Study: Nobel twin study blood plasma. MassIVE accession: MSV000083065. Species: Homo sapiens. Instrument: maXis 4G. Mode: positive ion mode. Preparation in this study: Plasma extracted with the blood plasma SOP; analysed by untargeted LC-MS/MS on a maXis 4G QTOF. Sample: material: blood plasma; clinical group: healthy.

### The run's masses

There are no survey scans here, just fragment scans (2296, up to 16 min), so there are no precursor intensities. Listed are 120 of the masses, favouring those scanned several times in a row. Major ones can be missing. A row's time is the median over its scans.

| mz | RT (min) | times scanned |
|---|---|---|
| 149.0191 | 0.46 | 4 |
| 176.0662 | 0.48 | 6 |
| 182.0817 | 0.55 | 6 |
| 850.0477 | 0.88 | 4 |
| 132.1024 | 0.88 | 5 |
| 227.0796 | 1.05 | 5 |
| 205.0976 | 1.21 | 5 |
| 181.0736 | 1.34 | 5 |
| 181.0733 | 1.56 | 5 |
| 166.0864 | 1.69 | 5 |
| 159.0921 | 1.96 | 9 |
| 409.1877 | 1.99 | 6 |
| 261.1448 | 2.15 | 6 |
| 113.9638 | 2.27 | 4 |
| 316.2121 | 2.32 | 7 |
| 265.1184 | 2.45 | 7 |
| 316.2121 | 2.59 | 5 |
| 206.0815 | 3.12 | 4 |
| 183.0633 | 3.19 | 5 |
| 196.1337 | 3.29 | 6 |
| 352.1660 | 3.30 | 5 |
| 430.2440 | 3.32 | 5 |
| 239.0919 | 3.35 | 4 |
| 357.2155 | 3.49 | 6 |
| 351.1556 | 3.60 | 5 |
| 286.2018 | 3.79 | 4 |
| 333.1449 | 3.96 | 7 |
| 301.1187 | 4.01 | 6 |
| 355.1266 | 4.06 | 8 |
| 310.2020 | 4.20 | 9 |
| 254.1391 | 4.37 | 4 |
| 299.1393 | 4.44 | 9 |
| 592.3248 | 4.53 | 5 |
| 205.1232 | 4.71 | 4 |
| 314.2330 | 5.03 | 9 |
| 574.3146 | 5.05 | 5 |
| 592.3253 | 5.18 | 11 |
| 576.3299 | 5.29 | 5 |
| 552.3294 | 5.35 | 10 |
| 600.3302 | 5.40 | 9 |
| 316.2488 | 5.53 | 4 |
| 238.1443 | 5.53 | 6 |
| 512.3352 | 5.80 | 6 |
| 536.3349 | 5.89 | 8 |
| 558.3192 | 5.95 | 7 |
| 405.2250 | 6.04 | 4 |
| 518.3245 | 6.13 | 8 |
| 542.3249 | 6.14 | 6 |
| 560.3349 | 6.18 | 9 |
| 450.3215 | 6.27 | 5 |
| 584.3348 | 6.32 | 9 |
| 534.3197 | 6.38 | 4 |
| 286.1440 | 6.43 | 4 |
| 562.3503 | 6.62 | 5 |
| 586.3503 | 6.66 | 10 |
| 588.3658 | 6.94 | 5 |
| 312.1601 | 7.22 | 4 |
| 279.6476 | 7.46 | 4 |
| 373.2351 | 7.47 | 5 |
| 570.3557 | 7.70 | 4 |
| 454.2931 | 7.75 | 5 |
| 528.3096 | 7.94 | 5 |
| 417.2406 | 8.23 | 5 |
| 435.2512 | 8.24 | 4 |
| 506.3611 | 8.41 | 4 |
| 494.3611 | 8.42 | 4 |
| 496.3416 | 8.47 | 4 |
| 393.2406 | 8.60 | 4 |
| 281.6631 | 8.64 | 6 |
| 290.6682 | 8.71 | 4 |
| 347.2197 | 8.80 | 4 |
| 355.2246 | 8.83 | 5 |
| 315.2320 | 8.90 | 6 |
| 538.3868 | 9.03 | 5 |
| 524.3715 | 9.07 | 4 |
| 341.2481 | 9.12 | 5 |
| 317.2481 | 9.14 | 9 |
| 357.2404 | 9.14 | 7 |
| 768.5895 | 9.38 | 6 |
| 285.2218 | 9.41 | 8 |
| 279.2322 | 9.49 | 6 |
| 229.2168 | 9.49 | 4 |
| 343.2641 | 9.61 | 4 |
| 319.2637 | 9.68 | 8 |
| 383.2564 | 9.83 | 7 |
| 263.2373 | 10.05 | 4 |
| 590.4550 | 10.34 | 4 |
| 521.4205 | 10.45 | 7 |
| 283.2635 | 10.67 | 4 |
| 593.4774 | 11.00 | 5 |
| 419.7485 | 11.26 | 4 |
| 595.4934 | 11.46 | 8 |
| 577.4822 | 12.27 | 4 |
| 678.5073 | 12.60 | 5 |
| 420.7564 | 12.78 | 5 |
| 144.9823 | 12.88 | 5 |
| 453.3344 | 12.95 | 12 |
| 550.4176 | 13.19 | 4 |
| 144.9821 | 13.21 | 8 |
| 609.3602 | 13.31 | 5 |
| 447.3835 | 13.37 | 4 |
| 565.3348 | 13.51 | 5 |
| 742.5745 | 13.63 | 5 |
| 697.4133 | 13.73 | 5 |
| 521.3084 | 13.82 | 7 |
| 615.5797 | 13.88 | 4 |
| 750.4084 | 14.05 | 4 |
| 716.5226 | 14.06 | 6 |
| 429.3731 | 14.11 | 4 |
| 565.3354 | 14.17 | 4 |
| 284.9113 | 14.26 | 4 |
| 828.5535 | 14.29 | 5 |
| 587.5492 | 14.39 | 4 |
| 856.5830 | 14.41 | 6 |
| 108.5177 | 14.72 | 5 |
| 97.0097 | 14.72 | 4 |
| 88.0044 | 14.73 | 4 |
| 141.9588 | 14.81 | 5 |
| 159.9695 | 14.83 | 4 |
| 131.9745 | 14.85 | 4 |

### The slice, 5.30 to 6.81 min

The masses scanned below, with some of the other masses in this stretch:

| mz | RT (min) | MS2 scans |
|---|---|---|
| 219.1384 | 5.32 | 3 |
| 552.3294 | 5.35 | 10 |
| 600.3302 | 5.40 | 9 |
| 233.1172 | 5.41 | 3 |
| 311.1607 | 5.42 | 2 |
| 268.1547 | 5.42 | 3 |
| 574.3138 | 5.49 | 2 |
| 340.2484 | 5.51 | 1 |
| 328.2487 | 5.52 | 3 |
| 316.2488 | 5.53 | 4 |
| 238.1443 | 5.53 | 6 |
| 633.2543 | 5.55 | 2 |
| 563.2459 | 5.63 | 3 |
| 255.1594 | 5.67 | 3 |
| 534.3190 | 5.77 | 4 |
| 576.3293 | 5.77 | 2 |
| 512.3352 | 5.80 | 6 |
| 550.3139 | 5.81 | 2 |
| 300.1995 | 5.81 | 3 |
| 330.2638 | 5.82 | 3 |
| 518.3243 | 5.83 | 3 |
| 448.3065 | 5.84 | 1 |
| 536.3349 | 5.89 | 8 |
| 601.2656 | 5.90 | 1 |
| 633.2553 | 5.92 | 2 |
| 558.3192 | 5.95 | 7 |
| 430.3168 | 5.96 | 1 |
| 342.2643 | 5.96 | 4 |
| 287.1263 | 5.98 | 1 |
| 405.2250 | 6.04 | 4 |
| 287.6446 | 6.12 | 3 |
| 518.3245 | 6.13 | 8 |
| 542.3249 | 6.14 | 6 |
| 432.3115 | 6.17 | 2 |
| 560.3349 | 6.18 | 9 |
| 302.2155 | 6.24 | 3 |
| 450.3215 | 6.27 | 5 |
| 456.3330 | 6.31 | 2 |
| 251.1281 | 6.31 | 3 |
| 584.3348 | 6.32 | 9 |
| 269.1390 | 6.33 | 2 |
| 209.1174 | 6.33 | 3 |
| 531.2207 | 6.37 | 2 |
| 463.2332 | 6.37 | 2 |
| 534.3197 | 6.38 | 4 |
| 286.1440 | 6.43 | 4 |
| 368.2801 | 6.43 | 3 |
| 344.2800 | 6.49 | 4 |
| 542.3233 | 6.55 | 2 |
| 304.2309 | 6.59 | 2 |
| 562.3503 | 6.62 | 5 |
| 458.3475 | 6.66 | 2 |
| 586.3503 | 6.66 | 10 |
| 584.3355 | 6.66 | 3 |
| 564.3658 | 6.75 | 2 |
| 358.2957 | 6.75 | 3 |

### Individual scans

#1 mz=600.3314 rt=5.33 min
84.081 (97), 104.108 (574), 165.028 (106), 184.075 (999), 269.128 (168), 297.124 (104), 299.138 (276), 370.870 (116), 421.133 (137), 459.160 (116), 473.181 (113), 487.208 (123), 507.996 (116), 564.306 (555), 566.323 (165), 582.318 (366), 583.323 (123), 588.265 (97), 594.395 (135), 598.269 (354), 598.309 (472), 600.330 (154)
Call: Tentative composition C30H51NO9P+.

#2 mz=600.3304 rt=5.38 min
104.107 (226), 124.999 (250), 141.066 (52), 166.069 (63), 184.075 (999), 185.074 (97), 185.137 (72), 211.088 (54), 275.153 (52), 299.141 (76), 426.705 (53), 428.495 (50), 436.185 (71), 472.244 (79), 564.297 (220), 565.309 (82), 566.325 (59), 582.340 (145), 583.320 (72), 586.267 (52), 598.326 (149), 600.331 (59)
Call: Composition C30H51NO9P+; not identified further.

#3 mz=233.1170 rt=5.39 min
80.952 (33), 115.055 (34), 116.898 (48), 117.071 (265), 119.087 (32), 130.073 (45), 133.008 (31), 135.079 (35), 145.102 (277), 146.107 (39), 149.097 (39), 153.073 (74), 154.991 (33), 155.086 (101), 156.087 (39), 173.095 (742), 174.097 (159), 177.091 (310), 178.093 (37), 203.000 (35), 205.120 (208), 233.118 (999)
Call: Composition C14H17O3+; not identified further. A better scan would help confirm this. Confidence 0.98.
Annotated peaks:
  115.055: C9H7+ loss of C5H10O3
  149.097: C10H13O+ loss of C4H4O2
  155.086: C12H11+ loss of C2H6O3
  173.095: C12H13O+ loss of C2H4O2
  177.091: C11H13O2+ loss of C3H4O
  233.118: C14H17O3+ (precursor)

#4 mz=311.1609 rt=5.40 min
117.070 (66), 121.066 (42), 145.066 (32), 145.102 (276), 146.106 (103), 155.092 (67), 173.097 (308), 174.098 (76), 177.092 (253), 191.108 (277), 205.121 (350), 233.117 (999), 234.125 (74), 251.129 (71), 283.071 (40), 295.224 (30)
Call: Small ions: 155.092 C6H11N4O+, 145.102 C11H13+, 117.070 C9H9+.

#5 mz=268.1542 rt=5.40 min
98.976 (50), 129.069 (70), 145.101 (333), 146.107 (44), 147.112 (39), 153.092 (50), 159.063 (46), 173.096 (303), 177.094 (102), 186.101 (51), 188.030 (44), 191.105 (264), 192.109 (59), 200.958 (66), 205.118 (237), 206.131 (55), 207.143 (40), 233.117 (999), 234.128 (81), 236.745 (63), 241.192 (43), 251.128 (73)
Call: Ion C14H22NO4+, likely [M+NH4]+ of C14H18O4; structure open. A better scan would help confirm this. Confidence 0.93.
Annotated peaks:
  145.101: C11H13+ loss of C3H9NO4
  173.096: C12H13O+
  233.117: C14H17O3+ loss of H2O + NH3
  251.128: C14H19O4+ loss of NH3
Ranked candidates for C14H18O4 [M+NH4]+:
  COC(=O)C(C)c1ccc(CC(C)C(=O)O)cc1 (in silico), p=18%
  none of these, p=82%

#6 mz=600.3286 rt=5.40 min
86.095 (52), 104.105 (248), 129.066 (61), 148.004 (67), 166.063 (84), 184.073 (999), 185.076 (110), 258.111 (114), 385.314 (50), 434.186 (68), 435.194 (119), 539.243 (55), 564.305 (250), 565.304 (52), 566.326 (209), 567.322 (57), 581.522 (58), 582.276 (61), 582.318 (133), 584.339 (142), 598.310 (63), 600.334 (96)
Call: A weak lead: LPC 22:6;O2, C30H50NO9P, [M+H]+. A better scan would help confirm this. Confidence 0.69.
Annotated peaks:
  166.063: C5H13NO3P+
  184.073: C5H15NO4P+
  258.111: C8H21NO6P+
  582.318: C30H49NO8P+ loss of H2O
  600.334: C30H51NO9P+ (precursor)

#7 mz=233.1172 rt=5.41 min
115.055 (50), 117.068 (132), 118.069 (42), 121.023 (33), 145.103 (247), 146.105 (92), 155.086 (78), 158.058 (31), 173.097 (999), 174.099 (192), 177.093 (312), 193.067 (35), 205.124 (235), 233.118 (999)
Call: Comes out with scan 5, and together they fit one molecule, C14H18O4, as [M+NH4]+ there and [M+H-H2O]+ here. So this ion is probably C14H17O3+.

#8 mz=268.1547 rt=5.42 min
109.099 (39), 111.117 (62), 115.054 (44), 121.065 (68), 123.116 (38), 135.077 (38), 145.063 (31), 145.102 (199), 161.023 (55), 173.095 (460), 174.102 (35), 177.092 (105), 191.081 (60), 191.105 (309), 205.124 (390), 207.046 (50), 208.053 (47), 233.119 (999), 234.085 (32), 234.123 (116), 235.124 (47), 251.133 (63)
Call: Composition C14H22NO4+; not identified further. A better scan would help confirm this.

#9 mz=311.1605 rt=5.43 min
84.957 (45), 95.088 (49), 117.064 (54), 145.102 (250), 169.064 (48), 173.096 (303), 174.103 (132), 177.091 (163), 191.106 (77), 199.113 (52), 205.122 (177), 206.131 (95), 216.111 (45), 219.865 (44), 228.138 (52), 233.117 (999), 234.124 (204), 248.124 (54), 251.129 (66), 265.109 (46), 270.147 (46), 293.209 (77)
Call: Candidate ion formulas, none certain: C15H23N2O5+ 0.29.

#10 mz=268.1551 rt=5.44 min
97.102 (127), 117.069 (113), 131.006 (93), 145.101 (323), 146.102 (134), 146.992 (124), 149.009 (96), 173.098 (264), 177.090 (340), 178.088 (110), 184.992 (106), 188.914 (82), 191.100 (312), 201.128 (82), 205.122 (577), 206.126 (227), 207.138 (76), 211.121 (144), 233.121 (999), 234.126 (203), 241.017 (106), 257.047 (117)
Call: Composition C14H22NO4+; not identified further. A better scan would help confirm this.

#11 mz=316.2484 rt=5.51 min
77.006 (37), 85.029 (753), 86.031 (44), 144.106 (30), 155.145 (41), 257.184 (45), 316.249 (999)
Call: Composition C17H34NO4+; not identified further. Confidence 1.00. Class: Fatty Acyls.
Annotated peaks:
  85.029: C4H5O2+
  316.249: C17H34NO4+ (precursor)

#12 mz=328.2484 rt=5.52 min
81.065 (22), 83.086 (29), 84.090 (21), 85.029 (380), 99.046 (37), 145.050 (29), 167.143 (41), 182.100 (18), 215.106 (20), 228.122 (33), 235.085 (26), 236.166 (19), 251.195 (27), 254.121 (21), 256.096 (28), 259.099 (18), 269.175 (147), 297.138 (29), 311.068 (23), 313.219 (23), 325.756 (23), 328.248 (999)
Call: Composition C18H34NO4+; not identified further. Confidence 0.99. Class: Fatty Acyls.
Annotated peaks:
  83.086: C6H11+
  85.029: C4H5O2+
  145.050: C6H9O4+ loss of C12H25N
  167.143: C11H19O+ loss of C7H15NO3
  269.175: C15H25O4+ loss of C3H9N
  328.248: C18H34NO4+ (precursor)

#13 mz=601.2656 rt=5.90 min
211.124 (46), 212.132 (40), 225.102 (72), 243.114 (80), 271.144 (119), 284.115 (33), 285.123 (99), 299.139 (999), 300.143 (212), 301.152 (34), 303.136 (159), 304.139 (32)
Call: Composition C33H37N4O7+; not identified further. Confidence 0.95. Class: Tetrapyrroles and derivatives.
Annotated peaks:
  211.124: C14H15N2+
  225.102: C14H13N2O+
  243.114: C14H15N2O2+
  271.144: C16H19N2O2+
  285.123: C16H17N2O3+
  299.139: C17H19N2O3+
  303.136: C16H19N2O4+

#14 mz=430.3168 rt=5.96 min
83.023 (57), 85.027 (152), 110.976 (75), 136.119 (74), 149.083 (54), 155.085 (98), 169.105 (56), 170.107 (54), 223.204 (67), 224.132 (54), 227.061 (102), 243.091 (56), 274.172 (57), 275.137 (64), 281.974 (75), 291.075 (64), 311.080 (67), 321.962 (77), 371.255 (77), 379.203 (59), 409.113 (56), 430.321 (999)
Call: acylcarnitine; CAR 16:1;O2; C23H43NO6; [M+H]+. Only the carbons, unsaturation and extra oxygens of the chain are known.
Annotated peaks:
  149.083: C9H11NO+•
  155.085: C12H11+
  430.321: C23H44NO6+ (precursor)

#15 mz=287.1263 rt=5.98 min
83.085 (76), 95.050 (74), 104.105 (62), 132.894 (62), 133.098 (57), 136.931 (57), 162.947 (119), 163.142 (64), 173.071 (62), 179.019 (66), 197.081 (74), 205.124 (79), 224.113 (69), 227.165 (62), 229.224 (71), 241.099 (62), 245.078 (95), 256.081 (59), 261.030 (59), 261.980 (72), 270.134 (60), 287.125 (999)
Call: Small ions: 133.098 C5H13N2O2+, 83.085 C6H11+.

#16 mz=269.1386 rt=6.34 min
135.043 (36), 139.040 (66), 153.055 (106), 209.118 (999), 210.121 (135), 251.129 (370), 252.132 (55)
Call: Composition C14H21O5+; not identified further. Confidence 0.99.
Annotated peaks:
  139.040: C7H7O3+ loss of C7H14O2
  153.055: C8H9O3+ loss of C6H12O2
  209.118: C12H17O3+ loss of C2H4O2
  251.129: C14H19O4+ loss of H2O

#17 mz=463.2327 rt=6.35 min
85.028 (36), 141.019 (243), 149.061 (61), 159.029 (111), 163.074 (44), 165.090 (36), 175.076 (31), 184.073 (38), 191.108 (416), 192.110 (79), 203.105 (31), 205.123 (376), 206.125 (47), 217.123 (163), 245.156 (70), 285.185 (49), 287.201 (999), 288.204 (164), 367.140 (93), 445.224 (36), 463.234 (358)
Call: Composition C25H35O8+; not identified further. Confidence 0.98.
Annotated peaks:
  141.019: C6H5O4+
  149.061: C9H9O2+
  159.029: C6H7O5+
  191.108: C12H15O2+
  205.123: C13H17O2+
  217.123: C14H17O2+
  285.185: C19H25O2+ loss of C6H10O6
  287.201: C19H27O2+ loss of C6H8O6
  367.140: C18H23O8+ loss of C7H12
  463.234: C25H35O8+ (precursor)

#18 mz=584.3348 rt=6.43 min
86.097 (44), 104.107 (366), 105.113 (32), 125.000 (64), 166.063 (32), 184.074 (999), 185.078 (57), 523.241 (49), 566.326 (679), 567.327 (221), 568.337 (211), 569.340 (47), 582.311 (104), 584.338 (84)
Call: Ion C30H51NO8P+, likely [M+H]+ of C30H50NO8P; structure open. Confidence 0.95. Class: Glycerophospholipids.
Annotated peaks:
  86.097: C5H12N+
  104.107: C5H14NO+
  125.000: C2H6O4P+
  184.074: C5H15NO4P+
  566.326: C30H49NO7P+ loss of H2O
  584.338: C30H51NO8P+ (precursor)

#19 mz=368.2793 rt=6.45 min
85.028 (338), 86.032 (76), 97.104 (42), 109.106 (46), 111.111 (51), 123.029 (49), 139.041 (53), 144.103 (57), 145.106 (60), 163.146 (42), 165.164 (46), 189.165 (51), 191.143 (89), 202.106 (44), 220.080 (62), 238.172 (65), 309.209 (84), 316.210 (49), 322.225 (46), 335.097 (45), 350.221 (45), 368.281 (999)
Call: Fragments are those of a acylcarnitine. Mass fits CAR 14:2, C21H37NO4, as [M+H]+.
Annotated peaks:
  85.028: C4H5O2+
  144.103: C7H14NO2+
  165.164: C12H21+
  189.165: C14H21+ loss of C7H17NO4
  191.143: C13H19O+ loss of C8H19NO3
  238.172: C18H22+•
  368.281: C21H38NO4+ (precursor)

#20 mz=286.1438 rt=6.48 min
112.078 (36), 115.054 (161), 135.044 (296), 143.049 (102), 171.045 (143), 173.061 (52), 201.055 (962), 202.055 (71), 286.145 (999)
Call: Level 2: Piperine | C17H19NO3 | [M+H]+ | O=C(C=CC=Cc1ccc2c(c1)OCO2)N1CCCCC1 Regioisomers cannot be ruled out by MS2. Compound class: Alkaloids and derivatives.
Annotated peaks:
  115.054: C9H7+ loss of C8H13NO3
  135.044: C8H7O2+ loss of C9H13NO
  143.049: C10H7O+ loss of C7H13NO2
  171.045: C11H7O2+ loss of C6H13NO
  201.055: C12H9O3+ (piece *C(=O)C=CC=Cc1ccc2c(c1)OCO2)
  286.145: C17H20NO3+ (precursor)

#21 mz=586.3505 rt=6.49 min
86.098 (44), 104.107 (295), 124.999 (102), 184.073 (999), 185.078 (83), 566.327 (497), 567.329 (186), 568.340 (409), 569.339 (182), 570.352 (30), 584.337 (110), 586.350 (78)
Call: Ion C30H53NO8P+, likely [M+H]+ of C30H52NO8P; structure open. Confidence 0.90. Class: Glycerophospholipids.
Annotated peaks:
  104.107: C5H14NO+
  184.073: C5H15NO4P+
  568.340: C30H51NO7P+ loss of H2O
  586.350: C30H53NO8P+ (precursor)

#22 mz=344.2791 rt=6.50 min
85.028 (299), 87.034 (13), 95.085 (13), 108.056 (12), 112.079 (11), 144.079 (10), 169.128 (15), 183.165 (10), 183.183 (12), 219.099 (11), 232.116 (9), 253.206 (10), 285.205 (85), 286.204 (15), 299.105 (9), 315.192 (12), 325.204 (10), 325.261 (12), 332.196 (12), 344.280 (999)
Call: Composition C19H38NO4+; not identified further. Confidence 0.99. Class: Fatty Acyls.
Annotated peaks:
  85.028: C4H5O2+
  95.085: C7H11+
  285.205: C16H29O4+ loss of C3H9N
  344.280: C19H38NO4+ (precursor)

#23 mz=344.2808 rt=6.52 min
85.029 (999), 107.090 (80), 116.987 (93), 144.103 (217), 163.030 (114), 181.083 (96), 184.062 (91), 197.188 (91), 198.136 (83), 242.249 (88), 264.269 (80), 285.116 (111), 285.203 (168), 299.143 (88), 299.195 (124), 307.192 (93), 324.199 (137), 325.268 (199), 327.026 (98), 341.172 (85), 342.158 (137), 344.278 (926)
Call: Composition C19H38NO4+; not identified further. Confidence 0.91. Class: Fatty Acyls.
Annotated peaks:
  85.029: C4H5O2+
  144.103: C7H14NO2+
  242.249: C15H32NO+ loss of C4H6O3
  264.269: C18H34N+ loss of CH4O4
  344.278: C19H38NO4+ (precursor)

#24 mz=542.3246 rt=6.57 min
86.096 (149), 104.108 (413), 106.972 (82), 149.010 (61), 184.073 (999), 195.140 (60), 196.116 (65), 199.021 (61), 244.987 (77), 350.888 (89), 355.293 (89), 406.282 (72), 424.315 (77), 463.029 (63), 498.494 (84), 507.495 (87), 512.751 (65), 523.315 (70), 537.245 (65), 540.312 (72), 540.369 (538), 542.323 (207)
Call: Level 3: LPC 20:5 | C28H48NO7P | [M+H]+. The chain is known only by its carbons and double bonds.
Annotated peaks:
  86.096: C5H12N+
  104.108: C5H14NO+
  542.323: C28H49NO7P+ (precursor)

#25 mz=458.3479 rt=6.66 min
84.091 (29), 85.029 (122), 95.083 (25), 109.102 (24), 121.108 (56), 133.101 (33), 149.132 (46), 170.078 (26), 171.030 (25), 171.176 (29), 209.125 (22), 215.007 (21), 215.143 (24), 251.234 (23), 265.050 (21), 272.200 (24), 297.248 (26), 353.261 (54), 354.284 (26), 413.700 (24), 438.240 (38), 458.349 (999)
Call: Lipid: CAR 18:1;O2 (C25H47NO6, [M+H]+). Only the carbons, unsaturation and extra oxygens of the chain are known.
Annotated peaks:
  85.029: C4H5O2+
  133.101: C10H13+
  171.176: C11H23O+
  215.143: C15H19O+
  458.349: C25H48NO6+ (precursor)

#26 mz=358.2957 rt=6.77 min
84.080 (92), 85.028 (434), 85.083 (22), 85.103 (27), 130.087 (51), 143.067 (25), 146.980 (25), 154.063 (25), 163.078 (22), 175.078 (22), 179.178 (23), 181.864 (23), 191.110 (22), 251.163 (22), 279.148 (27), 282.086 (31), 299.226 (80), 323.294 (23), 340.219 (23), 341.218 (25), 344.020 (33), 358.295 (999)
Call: Composition C20H40NO4+; not identified further. Confidence 0.92. Class: Fatty Acyls.
Annotated peaks:
  84.080: C5H10N+
  85.028: C4H5O2+
  130.087: C6H12NO2+
  358.295: C20H40NO4+ (precursor)

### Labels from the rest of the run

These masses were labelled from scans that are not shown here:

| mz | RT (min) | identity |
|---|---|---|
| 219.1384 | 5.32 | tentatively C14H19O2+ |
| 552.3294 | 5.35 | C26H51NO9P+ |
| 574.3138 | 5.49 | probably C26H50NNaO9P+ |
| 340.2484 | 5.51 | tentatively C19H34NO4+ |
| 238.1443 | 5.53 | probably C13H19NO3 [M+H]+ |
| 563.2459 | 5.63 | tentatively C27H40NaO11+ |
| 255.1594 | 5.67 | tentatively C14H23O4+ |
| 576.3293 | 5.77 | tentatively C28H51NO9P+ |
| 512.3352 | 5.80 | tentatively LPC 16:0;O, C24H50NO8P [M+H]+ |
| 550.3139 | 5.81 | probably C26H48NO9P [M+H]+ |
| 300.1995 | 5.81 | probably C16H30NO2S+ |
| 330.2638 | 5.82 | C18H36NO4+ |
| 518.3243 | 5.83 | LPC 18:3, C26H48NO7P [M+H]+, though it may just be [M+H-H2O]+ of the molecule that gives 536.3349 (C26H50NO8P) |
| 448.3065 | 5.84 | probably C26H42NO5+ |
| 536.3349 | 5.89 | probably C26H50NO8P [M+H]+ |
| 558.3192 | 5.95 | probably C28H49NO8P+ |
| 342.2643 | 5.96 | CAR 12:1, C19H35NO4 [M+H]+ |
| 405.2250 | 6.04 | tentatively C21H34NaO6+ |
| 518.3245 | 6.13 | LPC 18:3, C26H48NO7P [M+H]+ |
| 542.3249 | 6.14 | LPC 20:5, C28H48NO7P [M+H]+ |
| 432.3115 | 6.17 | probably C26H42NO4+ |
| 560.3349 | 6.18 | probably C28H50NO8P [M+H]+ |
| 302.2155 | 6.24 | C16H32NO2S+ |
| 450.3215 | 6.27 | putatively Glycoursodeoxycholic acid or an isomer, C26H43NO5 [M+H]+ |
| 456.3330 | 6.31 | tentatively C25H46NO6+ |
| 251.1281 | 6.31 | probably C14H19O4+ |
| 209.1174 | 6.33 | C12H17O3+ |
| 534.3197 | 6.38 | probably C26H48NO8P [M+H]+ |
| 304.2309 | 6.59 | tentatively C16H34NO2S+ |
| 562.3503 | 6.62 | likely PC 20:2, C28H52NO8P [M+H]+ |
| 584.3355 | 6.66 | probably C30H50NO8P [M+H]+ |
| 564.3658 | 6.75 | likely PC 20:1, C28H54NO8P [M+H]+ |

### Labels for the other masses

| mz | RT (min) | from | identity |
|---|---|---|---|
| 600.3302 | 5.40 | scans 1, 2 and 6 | tentatively LPC 22:6;O2, C30H50NO9P [M+H]+ |
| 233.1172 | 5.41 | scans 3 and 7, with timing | probably [M+H-H2O]+ of the molecule that gives 268.1547 (C14H18O4) |
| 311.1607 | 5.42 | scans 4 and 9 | unknown |
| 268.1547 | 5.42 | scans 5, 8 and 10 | probably C14H18O4 [M+NH4]+ |
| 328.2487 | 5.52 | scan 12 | C18H34NO4+ |
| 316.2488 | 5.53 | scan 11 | C17H34NO4+ |
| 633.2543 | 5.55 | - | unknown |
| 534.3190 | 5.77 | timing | probably [M+Na]+ of the molecule that gives 512.3352 (tentatively LPC 16:0;O) |
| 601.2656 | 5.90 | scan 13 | C33H37N4O7+ |
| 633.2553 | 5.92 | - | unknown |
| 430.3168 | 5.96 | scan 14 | CAR 16:1;O2, C23H43NO6 [M+H]+ |
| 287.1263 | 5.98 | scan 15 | unknown |
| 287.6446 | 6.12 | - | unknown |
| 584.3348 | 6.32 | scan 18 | probably C30H50NO8P [M+H]+ |
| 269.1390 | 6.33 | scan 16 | C14H21O5+ |
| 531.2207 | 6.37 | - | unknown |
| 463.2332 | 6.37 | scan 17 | C25H35O8+ |
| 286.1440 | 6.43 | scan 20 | putatively Piperine, C17H19NO3 [M+H]+ |
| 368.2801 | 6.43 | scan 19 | CAR 14:2, C21H37NO4 [M+H]+ |
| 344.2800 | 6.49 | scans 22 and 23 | C19H38NO4+ |
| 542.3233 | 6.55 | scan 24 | LPC 20:5, C28H48NO7P [M+H]+ |
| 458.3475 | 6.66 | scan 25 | CAR 18:1;O2, C25H47NO6 [M+H]+ |
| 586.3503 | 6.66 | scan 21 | probably C30H52NO8P [M+H]+ |
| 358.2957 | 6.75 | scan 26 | C20H40NO4+ |

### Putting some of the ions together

- At 5.42 min, 2 masses probably come from one molecule, C14H18O4: 268.1547 [M+NH4]+ and 233.1172 [M+H-H2O]+.
- At 5.80 min, 2 masses probably come from one molecule, tentatively LPC 16:0;O (C24H50NO8P): 512.3352 [M+H]+ and 534.3190 [M+Na]+.